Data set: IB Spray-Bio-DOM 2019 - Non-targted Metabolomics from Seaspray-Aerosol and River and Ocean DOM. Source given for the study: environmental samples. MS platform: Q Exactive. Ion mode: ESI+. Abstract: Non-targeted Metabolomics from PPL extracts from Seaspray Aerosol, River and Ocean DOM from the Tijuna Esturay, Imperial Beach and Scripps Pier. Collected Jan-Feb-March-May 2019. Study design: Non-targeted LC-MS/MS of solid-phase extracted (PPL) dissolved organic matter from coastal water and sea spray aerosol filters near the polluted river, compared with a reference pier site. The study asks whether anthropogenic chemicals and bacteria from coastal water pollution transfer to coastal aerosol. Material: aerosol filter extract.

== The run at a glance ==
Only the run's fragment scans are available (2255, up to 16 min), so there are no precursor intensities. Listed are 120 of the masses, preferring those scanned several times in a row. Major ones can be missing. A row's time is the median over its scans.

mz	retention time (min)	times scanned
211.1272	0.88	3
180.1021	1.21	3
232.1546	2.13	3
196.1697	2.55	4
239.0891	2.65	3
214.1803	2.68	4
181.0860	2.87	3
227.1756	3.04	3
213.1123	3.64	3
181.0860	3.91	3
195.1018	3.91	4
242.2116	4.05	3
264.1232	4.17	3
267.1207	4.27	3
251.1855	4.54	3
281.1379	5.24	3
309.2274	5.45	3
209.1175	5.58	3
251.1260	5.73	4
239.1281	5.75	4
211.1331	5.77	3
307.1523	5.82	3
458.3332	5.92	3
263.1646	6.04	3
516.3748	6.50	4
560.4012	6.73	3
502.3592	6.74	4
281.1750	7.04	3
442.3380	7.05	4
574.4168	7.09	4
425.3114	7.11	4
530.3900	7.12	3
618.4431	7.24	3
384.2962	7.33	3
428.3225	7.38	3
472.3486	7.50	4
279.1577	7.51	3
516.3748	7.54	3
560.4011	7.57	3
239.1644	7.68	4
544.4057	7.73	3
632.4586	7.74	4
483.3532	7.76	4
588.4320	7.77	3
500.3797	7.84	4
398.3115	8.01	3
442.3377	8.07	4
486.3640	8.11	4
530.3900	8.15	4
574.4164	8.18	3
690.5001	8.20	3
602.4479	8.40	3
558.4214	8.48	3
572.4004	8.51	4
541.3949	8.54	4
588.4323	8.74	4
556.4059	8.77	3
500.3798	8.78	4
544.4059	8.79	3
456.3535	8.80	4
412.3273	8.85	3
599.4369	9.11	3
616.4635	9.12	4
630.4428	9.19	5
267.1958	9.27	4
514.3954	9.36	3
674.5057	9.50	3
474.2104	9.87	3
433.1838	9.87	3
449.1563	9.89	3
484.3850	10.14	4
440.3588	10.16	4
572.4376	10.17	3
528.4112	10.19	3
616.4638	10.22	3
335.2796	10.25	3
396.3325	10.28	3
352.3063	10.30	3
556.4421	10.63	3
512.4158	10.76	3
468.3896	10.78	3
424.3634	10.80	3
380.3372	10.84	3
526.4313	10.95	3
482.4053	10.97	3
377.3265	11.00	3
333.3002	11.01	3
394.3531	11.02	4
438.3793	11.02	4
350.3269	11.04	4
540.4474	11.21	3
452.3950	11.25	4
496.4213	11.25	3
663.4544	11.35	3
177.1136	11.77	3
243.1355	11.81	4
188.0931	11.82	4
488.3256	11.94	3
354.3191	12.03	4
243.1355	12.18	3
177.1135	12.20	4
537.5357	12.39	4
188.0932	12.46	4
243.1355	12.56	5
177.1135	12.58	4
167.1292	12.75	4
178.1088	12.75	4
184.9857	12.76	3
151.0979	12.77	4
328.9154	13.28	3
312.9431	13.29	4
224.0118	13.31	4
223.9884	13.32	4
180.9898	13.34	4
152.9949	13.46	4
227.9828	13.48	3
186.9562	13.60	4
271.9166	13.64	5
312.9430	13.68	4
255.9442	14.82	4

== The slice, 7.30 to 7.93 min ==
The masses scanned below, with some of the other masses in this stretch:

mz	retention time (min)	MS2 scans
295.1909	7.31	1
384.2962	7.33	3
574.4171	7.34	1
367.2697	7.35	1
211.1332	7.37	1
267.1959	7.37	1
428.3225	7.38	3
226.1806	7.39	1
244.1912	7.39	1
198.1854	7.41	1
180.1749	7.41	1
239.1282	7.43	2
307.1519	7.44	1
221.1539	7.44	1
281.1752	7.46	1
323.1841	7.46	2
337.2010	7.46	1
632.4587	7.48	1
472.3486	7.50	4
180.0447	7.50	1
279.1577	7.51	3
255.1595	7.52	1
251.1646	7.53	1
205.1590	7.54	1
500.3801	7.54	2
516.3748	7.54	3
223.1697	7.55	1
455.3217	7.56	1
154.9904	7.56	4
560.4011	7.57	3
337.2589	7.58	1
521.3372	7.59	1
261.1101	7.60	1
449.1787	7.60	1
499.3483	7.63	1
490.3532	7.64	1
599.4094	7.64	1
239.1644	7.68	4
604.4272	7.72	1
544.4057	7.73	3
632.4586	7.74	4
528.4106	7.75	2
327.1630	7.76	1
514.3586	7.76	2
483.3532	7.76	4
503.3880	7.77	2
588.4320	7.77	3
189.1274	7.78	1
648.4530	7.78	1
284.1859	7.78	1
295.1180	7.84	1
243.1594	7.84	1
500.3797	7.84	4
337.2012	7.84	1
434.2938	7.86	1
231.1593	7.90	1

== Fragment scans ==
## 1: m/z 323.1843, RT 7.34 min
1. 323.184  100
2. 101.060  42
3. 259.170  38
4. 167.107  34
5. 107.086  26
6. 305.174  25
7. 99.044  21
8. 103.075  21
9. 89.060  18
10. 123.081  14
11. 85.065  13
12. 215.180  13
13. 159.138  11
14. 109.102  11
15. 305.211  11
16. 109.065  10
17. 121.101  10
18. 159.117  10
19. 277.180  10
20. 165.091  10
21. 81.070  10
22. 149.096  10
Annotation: Neutral losses: H2O to 305.174, CH2O2 + H2O to 259.170. Fragments with one fitting formula: 167.107 C10H15O2+, 165.091 C10H13O2+, 159.138 C9H19O2+, 159.117 C12H15+, 149.096 C10H13O+, 123.081 C8H11O+, 121.101 C9H13+, 109.102 C8H13+, 109.065 C7H9O+, 107.086 C8H11+, 103.075 C5H11O2+, 101.060 C5H9O2+, 99.044 C5H7O2+, 89.060 C4H9O2+, 85.065 C5H9O+, 81.070 C6H9+. Possible markers: 89.060 (polyethylene glycol unit).

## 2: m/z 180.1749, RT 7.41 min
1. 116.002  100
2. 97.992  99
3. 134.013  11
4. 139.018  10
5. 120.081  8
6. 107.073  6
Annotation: The ion is C12H22N+. A better scan would help confirm this. Much of the strong signal is not assigned to this ion.

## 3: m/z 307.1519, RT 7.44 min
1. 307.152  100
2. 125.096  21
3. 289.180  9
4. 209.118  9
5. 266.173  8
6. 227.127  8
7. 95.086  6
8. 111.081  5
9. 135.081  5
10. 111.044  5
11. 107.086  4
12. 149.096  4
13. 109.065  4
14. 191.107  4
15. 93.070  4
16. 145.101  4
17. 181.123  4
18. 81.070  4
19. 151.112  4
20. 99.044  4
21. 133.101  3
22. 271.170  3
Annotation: Tentative composition C15H24NaO5+.
Peaks: 307.152 precursor; 227.127 C12H19O4+ loss of C3H5NaO; 209.118 C12H17O3+ loss of C3H7NaO2; 191.107 C12H15O2+; 181.123 C11H17O2+; 151.112 C10H15O+; 149.096 C10H13O+; 145.101 C11H13+; 135.081 C9H11O+; 133.101 C10H13+; 125.096 C8H13O+; 111.081 C7H11O+; 111.044 C6H7O2+; 109.065 C7H9O+; 107.086 C8H11+; 99.044 C5H7O2+; 95.086 C7H11+; 93.070 C7H9+; 81.070 C6H9+

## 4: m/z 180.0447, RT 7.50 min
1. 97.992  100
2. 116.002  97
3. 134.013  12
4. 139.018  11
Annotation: Reads as calcium adduct ion (CaC6H10N3O+).

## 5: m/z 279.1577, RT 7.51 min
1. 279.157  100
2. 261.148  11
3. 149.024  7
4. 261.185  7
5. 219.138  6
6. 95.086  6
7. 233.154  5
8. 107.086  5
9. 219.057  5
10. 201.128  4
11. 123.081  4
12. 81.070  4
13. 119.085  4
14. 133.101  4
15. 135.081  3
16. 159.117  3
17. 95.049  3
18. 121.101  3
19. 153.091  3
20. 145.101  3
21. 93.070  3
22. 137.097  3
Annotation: Tentative composition C14H24NaO4+.
Peaks: 279.157 precursor; 219.138 C14H19O2+; 201.128 C14H17O+; 159.117 C12H15+; 153.091 C9H13O2+; 145.101 C11H13+; 137.097 C9H13O+; 135.081 C9H11O+; 133.101 C10H13+; 123.081 C8H11O+; 121.101 C9H13+; 119.085 C9H11+; 107.086 C8H11+; 95.086 C7H11+; 95.049 C6H7O+; 93.070 C7H9+; 81.070 C6H9+

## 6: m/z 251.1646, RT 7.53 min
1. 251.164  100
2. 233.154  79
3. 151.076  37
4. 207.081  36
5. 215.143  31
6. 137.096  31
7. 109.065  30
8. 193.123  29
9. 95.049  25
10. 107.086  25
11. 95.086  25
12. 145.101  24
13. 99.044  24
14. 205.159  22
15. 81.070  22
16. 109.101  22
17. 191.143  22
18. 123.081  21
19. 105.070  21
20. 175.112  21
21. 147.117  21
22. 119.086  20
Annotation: C15H23O3+; most likely C15H22O3 as [M+H]+. No structure assigned.
Peaks: 251.164 precursor; 233.154 C15H21O2+ loss of H2O; 215.143 C15H19O+ loss of 2 H2O; 205.159 C14H21O+ loss of CH2O2; 193.123 C12H17O2+ loss of C3H6O; 191.143 C13H19O+ loss of C2H4O2; 175.112 C12H15O+ loss of C3H8O2; 151.076 C9H11O2+; 147.117 C11H15+; 145.101 C11H13+; 137.096 C9H13O+; 123.081 C8H11O+; 119.086 C9H11+; 109.101 C8H13+; 109.065 C7H9O+; 107.086 C8H11+; 105.070 C8H9+; 99.044 C5H7O2+; 95.086 C7H11+; 95.049 C6H7O+; 81.070 C6H9+

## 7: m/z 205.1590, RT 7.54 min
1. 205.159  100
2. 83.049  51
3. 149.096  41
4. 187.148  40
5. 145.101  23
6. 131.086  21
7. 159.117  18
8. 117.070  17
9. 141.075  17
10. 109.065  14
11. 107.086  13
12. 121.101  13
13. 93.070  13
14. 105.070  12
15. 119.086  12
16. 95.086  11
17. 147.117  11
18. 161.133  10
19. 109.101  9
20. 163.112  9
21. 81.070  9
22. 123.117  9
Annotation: The ion is C14H21O+.
Peaks: 205.159 precursor; 187.148 C14H19+ loss of H2O; 163.112 C11H15O+ loss of C3H6; 161.133 C12H17+ loss of C2H4O; 159.117 C12H15+ loss of C2H6O; 149.096 C10H13O+ loss of C4H8; 147.117 C11H15+ loss of C3H6O; 145.101 C11H13+ loss of C3H8O; 131.086 C10H11+ loss of C4H10O; 123.117 C9H15+ loss of C5H6O; 121.101 C9H13+ loss of C5H8O; 119.086 C9H11+ loss of C5H10O; 117.070 C9H9+ loss of C5H12O; 109.101 C8H13+ loss of C6H8O; 109.065 C7H9O+ loss of C7H12; 107.086 C8H11+ loss of C6H10O; 105.070 C8H9+; 95.086 C7H11+; 93.070 C7H9+; 83.049 C5H7O+; 81.070 C6H9+

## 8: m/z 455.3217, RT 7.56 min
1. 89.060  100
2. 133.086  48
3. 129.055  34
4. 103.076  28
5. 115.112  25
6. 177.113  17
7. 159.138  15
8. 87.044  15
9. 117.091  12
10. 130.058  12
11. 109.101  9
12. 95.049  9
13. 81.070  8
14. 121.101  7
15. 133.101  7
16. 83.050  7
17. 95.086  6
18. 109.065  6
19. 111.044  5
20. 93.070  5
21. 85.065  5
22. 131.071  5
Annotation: C22H47O9+; most likely C22H46O9 as [M+H]+. No structure assigned. Class: Organooxygen compounds.
Peaks: 177.113 C8H17O4+; 159.138 C9H19O2+; 133.101 C10H13+; 133.086 C6H13O3+; 131.071 C6H11O3+; 129.055 C6H9O3+; 121.101 C9H13+; 117.091 C6H13O2+; 115.112 C7H15O+; 111.044 C6H7O2+; 109.101 C8H13+; 109.065 C7H9O+; 103.076 C5H11O2+; 95.086 C7H11+; 95.049 C6H7O+; 93.070 C7H9+; 89.060 C4H9O2+; 87.044 C4H7O2+; 85.065 C5H9O+; 83.050 C5H7O+; 81.070 C6H9+

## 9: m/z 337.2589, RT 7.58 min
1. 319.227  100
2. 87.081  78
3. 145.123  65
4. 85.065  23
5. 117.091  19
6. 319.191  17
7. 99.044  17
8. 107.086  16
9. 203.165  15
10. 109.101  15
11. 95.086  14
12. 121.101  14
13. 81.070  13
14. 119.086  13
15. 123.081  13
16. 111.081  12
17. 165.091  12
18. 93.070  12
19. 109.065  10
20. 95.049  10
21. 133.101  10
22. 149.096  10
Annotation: C17H37O6+; most likely C17H36O6 as [M+H]+. No structure assigned. A better scan would help confirm this.
Ranked candidates for C17H36O6 [M+H]+: CCOCC(C)OCC(C)OCC(C)OCC(C)OCC(C)O: 30%; CCOC(C)COC(C)COC(C)COC(C)COC(C)CO: 7%; something else: 63%
Peaks: 203.165 C11H23O3+; 165.091 C10H13O2+; 149.096 C10H13O+; 145.123 C8H17O2+; 133.101 C10H13+; 123.081 C8H11O+; 121.101 C9H13+; 119.086 C9H11+; 117.091 C6H13O2+; 111.081 C7H11O+; 109.101 C8H13+; 109.065 C7H9O+; 107.086 C8H11+; 99.044 C5H7O2+; 95.086 C7H11+; 95.049 C6H7O+; 93.070 C7H9+; 87.081 C5H11O+; 85.065 C5H9O+; 81.070 C6H9+

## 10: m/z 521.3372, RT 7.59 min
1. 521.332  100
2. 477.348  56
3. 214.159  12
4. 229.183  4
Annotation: Neutral losses: CO2 to 477.348. Formula candidates: C32H45N2O4+ 0.85. Under C32H45N2O4+: peaks explained: 477.348 C31H45N2O2+, 214.159 C15H20N+.

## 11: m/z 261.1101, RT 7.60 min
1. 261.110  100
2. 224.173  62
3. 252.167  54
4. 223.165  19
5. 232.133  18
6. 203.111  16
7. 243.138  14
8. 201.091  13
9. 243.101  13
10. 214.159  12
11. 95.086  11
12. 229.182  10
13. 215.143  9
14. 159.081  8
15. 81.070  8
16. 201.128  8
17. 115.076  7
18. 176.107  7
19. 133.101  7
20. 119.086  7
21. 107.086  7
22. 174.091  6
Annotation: Tentative composition C13H18NaO4+. A better scan would help confirm this.

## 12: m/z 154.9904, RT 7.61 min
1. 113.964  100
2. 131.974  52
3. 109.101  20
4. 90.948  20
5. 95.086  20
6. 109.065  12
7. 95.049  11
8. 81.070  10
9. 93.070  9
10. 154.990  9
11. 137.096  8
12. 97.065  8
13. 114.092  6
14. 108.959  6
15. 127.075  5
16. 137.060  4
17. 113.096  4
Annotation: Reads as iron adduct ion (FeC4H7N2O+).

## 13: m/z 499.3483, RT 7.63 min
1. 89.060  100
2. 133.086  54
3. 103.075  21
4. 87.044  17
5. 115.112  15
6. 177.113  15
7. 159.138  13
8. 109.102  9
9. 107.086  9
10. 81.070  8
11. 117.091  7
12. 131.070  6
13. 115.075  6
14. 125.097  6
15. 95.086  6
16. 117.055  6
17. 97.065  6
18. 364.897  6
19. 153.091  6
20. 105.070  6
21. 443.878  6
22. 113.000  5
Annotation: C24H51O10+; most likely C24H50O10 as [M+H]+. No structure assigned. Class: Organooxygen compounds.
Peaks: 177.113 C8H17O4+; 159.138 C9H19O2+; 153.091 C9H13O2+; 133.086 C6H13O3+; 131.070 C6H11O3+; 125.097 C8H13O+; 117.091 C6H13O2+; 117.055 C5H9O3+; 115.112 C7H15O+; 115.075 C6H11O2+; 109.102 C8H13+; 107.086 C8H11+; 105.070 C8H9+; 103.075 C5H11O2+; 97.065 C6H9O+; 95.086 C7H11+; 89.060 C4H9O2+; 87.044 C4H7O2+; 81.070 C6H9+

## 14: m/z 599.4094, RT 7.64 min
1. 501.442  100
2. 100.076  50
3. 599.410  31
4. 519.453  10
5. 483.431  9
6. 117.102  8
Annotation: C32H59N2O6S+; most likely C32H58N2O6S as [M+H]+. No structure assigned. Class: Steroids and steroid derivatives.
Ranked candidates for C32H58N2O6S [M+H]+: CC(=O)NCCCNC1CCC2(C)C(C1)CC(O)C1C2CCC2(C)C(C(C)CCC(OS(=O)(=O)O)C(C)C)CCC12 (in silico): 14%; something else: 86%
Peaks: 599.410 precursor; 519.453 C32H59N2O3+ loss of SO3; 501.442 C32H57N2O2+ loss of H2O4S; 117.102 C5H13N2O+; 100.076 C5H10NO+

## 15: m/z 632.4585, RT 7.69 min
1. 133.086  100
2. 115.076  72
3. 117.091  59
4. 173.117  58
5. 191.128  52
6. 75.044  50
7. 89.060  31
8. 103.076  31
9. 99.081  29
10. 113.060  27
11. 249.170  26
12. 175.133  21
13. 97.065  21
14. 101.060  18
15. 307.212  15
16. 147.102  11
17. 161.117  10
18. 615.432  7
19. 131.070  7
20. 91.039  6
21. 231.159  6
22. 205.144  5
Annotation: Tentatively CC(O)COC(C)COC(C)COC(COCC(C)OCC(C)OC(C)CO)COCC(C)OCC(C)OC(C)CO or a related isomer (C30H62O12, [M+NH4]+).
Peaks: 615.432 C30H63O12+ loss of NH3; 307.212 C15H31O6+; 249.170 C12H25O5+; 231.159 C12H23O4+; 205.144 C10H21O4+; 191.128 C9H19O4+; 175.133 C9H19O3+; 173.117 C9H17O3+; 161.117 C8H17O3+; 147.102 C7H15O3+; 133.086 C6H13O3+; 131.070 C6H11O3+; 117.091 C6H13O2+; 115.076 C6H11O2+; 113.060 C6H9O2+; 103.076 C5H11O2+; 101.060 C5H9O2+; 99.081 C6H11O+; 97.065 C6H9O+; 91.039 C3H7O3+; 89.060 C4H9O2+; 75.044 C3H7O2+

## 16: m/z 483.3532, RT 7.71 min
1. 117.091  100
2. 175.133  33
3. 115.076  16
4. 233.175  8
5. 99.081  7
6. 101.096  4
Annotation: [M+H]+ of C24H50O9; best candidate, uncertain: PPG (8), CC(O)COC(C)COC(C)COC(C)COC(C)COC(C)COC(C)COC(C)CO. Class: Organooxygen compounds.
Ranked candidates for C24H50O9 [M+H]+: PPG (8), CC(O)COC(C)COC(C)COC(C)COC(C)COC(C)COC(C)COC(C)CO: 63%; CC(O)COC(C)COC(C)COC(C)COCC(C)OCC(C)OCC(C)OCC(C)O: 6%; OCCCOCCCOCCCOCCCOCCCOCCCOCCCOCCCO: 6%; something else: 25%
Peaks: 233.175 C12H25O4+; 175.133 C9H19O3+; 117.091 C6H13O2+; 115.076 C6H11O2+; 101.096 C6H13O+; 99.081 C6H11O+

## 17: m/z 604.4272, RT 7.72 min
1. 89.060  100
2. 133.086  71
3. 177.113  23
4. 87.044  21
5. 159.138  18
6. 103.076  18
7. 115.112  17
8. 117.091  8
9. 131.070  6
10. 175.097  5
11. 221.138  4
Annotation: C28H62NO12+; most likely C28H58O12 as [M+NH4]+. No structure assigned. Class: Organooxygen compounds.
Ranked candidates for C28H58O12 [M+NH4]+: CC(CO)OCC(C)OCC(C)OCC(C)OCC(C)OCC(C)OCCOCCOCCOCCOCCO (in silico): 9%; CC(O)COC(C)COC(C)COC(C)COC(C)COC(C)COCCOCCOCCOCCOCCO (in silico): 4%; something else: 87%
Peaks: 177.113 C8H17O4+; 175.097 C8H15O4+; 159.138 C9H19O2+; 133.086 C6H13O3+; 131.070 C6H11O3+; 117.091 C6H13O2+; 115.112 C7H15O+; 103.076 C5H11O2+; 89.060 C4H9O2+; 87.044 C4H7O2+

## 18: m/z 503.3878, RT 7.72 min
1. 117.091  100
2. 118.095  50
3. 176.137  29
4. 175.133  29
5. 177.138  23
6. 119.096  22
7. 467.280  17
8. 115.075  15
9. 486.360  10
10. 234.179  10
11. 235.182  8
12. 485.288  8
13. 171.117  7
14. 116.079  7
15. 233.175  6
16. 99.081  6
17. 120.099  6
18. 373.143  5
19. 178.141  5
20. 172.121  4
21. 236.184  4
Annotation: Neutral losses: NH3 to 486.360. Fragments with one fitting formula: 171.117 C13H15+, 117.091 C6H13O2+, 115.075 C6H11O2+, 99.081 C6H11O+.

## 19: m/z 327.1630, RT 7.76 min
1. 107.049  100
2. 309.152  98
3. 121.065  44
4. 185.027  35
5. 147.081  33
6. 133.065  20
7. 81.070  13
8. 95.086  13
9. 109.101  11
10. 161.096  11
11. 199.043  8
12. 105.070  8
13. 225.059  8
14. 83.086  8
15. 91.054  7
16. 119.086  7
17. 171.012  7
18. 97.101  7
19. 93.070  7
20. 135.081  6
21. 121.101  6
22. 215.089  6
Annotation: Tentative composition C17H27O4S+.
Peaks: 309.152 C17H25O3S+ loss of H2O; 225.059 C11H13O3S+; 215.089 C14H15S+; 199.043 C9H11O3S+; 185.027 C8H9O3S+; 171.012 C7H7O3S+; 161.096 C11H13O+; 147.081 C10H11O+; 135.081 C9H11O+; 133.065 C9H9O+; 121.101 C9H13+; 121.065 C8H9O+; 119.086 C9H11+; 109.101 C8H13+; 107.049 C7H7O+; 105.070 C8H9+; 97.101 C7H13+; 95.086 C7H11+; 93.070 C7H9+; 91.054 C7H7+; 83.086 C6H11+; 81.070 C6H9+

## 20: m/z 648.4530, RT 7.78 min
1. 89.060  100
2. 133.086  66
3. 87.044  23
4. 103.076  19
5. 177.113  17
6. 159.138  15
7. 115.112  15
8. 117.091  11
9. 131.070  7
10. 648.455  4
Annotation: C30H66NO13+; most likely C30H62O13 as [M+NH4]+. No structure assigned. Class: Organooxygen compounds.
Peaks: 648.455 precursor; 177.113 C8H17O4+; 159.138 C9H19O2+; 133.086 C6H13O3+; 131.070 C6H11O3+; 117.091 C6H13O2+; 115.112 C7H15O+; 103.076 C5H11O2+; 89.060 C4H9O2+; 87.044 C4H7O2+

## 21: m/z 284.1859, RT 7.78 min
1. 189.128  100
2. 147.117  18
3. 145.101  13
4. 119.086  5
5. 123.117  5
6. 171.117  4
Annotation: C15H26NO4+; most likely C15H22O4 as [M+NH4]+. No structure assigned.
Peaks: 189.128 C13H17O+; 171.117 C13H15+; 147.117 C11H15+; 145.101 C11H13+; 123.117 C9H15+; 119.086 C9H11+

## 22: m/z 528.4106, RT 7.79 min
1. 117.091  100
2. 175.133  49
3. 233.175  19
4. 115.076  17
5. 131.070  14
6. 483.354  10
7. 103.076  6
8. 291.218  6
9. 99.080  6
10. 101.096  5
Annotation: C26H58NO9+; most likely C26H54O9 as [M+NH4]+. No structure assigned. Class: Organooxygen compounds.
Ranked candidates for C26H54O9 [M+NH4]+: CCOCC(C)OCC(C)OCC(C)OCC(C)OCC(C)OCC(C)OCC(C)OCC(C)O: 24%; CCOC(C)COC(C)COC(C)COC(C)COC(C)COC(C)COC(C)COC(C)CO: 15%; something else: 61%
Peaks: 483.354 C24H51O9+ loss of C2H7N; 233.175 C12H25O4+; 175.133 C9H19O3+; 131.070 C6H11O3+; 117.091 C6H13O2+; 115.076 C6H11O2+; 103.076 C5H11O2+; 101.096 C6H13O+; 99.080 C6H11O+

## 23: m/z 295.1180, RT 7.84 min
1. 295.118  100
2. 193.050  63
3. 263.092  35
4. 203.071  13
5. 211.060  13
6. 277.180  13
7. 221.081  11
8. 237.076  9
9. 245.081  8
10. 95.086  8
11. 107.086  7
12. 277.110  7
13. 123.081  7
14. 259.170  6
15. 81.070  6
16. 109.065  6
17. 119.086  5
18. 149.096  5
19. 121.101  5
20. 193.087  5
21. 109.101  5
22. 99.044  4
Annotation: Tentative composition C15H19O6+.
Peaks: 295.118 precursor; 263.092 C14H15O5+ loss of CH4O; 245.081 C14H13O4+; 237.076 C12H13O5+ loss of C3H6O; 221.081 C12H13O4+ loss of C3H6O2; 211.060 C10H11O5+ loss of C5H8O; 203.071 C12H11O3+ loss of C3H8O3; 193.087 C11H13O3+; 193.050 C10H9O4+; 149.096 C10H13O+; 123.081 C8H11O+; 121.101 C9H13+; 119.086 C9H11+; 109.101 C8H13+; 109.065 C7H9O+; 107.086 C8H11+; 99.044 C5H7O2+; 95.086 C7H11+; 81.070 C6H9+

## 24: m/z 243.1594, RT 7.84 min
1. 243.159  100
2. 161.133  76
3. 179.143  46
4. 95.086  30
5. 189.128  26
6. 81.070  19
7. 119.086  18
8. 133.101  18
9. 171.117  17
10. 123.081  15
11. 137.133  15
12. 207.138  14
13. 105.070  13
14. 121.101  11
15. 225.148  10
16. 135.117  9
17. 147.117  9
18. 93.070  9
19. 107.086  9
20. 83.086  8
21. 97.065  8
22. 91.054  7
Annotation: C13H23O4+; most likely C13H22O4 as [M+H]+. No structure assigned. Class: Fatty Acyls.
Peaks: 243.159 precursor; 207.138 C13H19O2+ loss of 2 H2O; 189.128 C13H17O+ loss of 3 H2O; 179.143 C12H19O+ loss of CH2O2 + H2O; 171.117 C13H15+; 161.133 C12H17+; 147.117 C11H15+; 137.133 C10H17+; 135.117 C10H15+; 133.101 C10H13+; 123.081 C8H11O+; 121.101 C9H13+; 119.086 C9H11+; 107.086 C8H11+; 105.070 C8H9+; 97.065 C6H9O+; 95.086 C7H11+; 93.070 C7H9+; 91.054 C7H7+; 83.086 C6H11+; 81.070 C6H9+

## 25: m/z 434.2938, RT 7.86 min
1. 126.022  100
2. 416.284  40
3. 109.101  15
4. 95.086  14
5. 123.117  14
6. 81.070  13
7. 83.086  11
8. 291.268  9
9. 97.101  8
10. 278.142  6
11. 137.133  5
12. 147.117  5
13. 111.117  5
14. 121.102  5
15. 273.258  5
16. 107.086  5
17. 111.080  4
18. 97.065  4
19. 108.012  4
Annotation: Tentatively the lipid FA 20:1;O amide of taurine (C22H43NO5S, [M+H]+).
Peaks: 416.284 C22H42NO4S+ loss of H2O; 291.268 C20H35O+; 278.142 C12H24NO4S+; 273.258 C20H33+; 147.117 C11H15+; 137.133 C10H17+; 126.022 C2H8NO3S+; 123.117 C9H15+; 121.102 C9H13+; 111.117 C8H15+; 111.080 C7H11O+; 109.101 C8H13+; 108.012 C2H6NO2S+; 107.086 C8H11+; 97.101 C7H13+; 97.065 C6H9O+; 95.086 C7H11+; 83.086 C6H11+; 81.070 C6H9+

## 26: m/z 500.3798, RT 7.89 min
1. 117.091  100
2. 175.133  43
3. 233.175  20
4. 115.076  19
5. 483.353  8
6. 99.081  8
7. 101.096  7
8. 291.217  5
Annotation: Elutes with scan 16, and the two masses fit one molecule, C24H50O9, as [M+H]+ there and [M+NH4]+ here. Likely PPG (8), CC(O)COC(C)COC(C)COC(C)COC(C)COC(C)COC(C)COC(C)CO (C24H50O9, [M+NH4]+). Class: Organooxygen compounds.
Ranked candidates for C24H50O9 [M+NH4]+: PPG (8), CC(O)COC(C)COC(C)COC(C)COC(C)COC(C)COC(C)COC(C)CO: 77%; OCCCOCCCOCCCOCCCOCCCOCCCOCCCOCCCO: 5%; CC(O)COC(C)COC(C)COC(C)COCC(C)OCC(C)OCC(C)OCC(C)O: 4%; something else: 14%
Peaks: 483.353 C24H51O9+ loss of NH3; 233.175 C12H25O4+; 175.133 C9H19O3+; 117.091 C6H13O2+; 115.076 C6H11O2+; 101.096 C6H13O+; 99.081 C6H11O+

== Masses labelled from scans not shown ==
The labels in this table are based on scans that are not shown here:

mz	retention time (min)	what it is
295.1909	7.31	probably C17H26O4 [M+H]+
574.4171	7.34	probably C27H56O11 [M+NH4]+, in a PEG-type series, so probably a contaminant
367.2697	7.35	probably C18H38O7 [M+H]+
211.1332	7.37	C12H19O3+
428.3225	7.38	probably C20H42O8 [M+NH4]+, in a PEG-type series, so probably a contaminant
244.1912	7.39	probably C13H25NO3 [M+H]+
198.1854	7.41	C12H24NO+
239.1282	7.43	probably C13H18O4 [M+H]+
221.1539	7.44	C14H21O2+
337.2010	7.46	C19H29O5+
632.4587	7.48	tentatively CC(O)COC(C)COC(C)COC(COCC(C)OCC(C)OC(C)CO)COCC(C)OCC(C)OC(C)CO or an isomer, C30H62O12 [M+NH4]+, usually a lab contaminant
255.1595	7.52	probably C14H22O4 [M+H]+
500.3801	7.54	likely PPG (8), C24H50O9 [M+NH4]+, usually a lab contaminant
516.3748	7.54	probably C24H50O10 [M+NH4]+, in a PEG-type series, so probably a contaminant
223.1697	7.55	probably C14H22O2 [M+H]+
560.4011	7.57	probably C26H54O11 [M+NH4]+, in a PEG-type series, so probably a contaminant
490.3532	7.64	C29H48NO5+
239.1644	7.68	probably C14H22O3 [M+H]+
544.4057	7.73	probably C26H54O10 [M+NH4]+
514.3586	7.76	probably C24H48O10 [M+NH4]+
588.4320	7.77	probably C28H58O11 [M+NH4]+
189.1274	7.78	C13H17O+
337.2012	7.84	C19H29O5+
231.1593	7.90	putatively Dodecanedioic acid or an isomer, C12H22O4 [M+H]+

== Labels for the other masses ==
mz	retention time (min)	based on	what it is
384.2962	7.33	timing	probably [M+NH4]+ of the molecule that gives 367.2697 (C18H38O7)
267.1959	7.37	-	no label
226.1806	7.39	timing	probably [M+H-H2O]+ of the molecule that gives 244.1912 (C13H25NO3)
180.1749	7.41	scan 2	probably C12H22N+ (the spectrum may be mixed)
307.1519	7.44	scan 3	tentatively C15H24NaO5+
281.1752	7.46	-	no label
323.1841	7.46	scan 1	no label
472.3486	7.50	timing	probably [M+NH4]+ of the molecule that gives 455.3217 (C22H46O9)
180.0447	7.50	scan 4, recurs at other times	probably a calcium adduct ion (perhaps background, or a peak's tail)
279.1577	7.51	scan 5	tentatively C14H24NaO4+
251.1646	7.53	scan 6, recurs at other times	probably C15H22O3 [M+H]+ (perhaps background, or a peak's tail)
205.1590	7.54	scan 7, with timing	probably [M+H-H2O]+ of the molecule that gives 223.1697 (C14H22O2)
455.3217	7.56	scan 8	probably C22H46O9 [M+H]+
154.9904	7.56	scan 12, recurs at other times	probably an iron adduct ion (perhaps background, or a peak's tail)
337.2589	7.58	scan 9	probably C17H36O6 [M+H]+, in a PEG-type series, so probably a contaminant
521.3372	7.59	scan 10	no label
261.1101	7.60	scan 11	tentatively C13H18NaO4+
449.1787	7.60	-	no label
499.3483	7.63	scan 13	probably C24H50O10 [M+H]+
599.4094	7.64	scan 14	probably C32H58N2O6S [M+H]+
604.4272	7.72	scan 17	probably C28H58O12 [M+NH4]+, in a PEG-type series, so probably a contaminant
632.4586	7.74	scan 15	tentatively CC(O)COC(C)COC(C)COC(COCC(C)OCC(C)OC(C)CO)COCC(C)OCC(C)OC(C)CO or an isomer, C30H62O12 [M+NH4]+, usually a lab contaminant
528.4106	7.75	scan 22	probably C26H54O9 [M+NH4]+
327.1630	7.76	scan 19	tentatively C17H27O4S+
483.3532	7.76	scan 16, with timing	probably [M+H]+ of the molecule that gives 500.3797 (likely PPG (8)), usually a lab contaminant
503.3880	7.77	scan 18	no label
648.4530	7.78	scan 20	probably C30H62O13 [M+NH4]+, in a PEG-type series, so probably a contaminant
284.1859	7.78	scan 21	probably C15H22O4 [M+NH4]+
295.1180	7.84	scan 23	tentatively C15H19O6+
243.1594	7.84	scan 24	probably C13H22O4 [M+H]+
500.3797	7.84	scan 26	likely PPG (8), C24H50O9 [M+NH4]+, usually a lab contaminant
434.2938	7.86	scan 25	tentatively FA 20:1;O amide of taurine, C22H43NO5S [M+H]+

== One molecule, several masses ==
- At 7.35 min, 2 masses probably come from one molecule, C18H38O7: 367.2697 [M+H]+ and 384.2962 [M+NH4]+.
- At 7.39 min, 2 masses probably come from one molecule, C13H25NO3: 244.1912 [M+H]+ and 226.1806 [M+H-H2O]+.
- At 7.55 min, 2 masses probably come from one molecule, C14H22O2: 223.1697 [M+H]+ and 205.1590 [M+H-H2O]+.
- At 7.56 min, 2 masses probably come from one molecule, C22H46O9: 455.3217 [M+H]+ and 472.3486 [M+NH4]+.
- At 7.84 min, 2 masses probably come from one molecule, likely PPG (8) (C24H50O9), usually a lab contaminant: 500.3797 [M+NH4]+ and 483.3532 [M+H]+.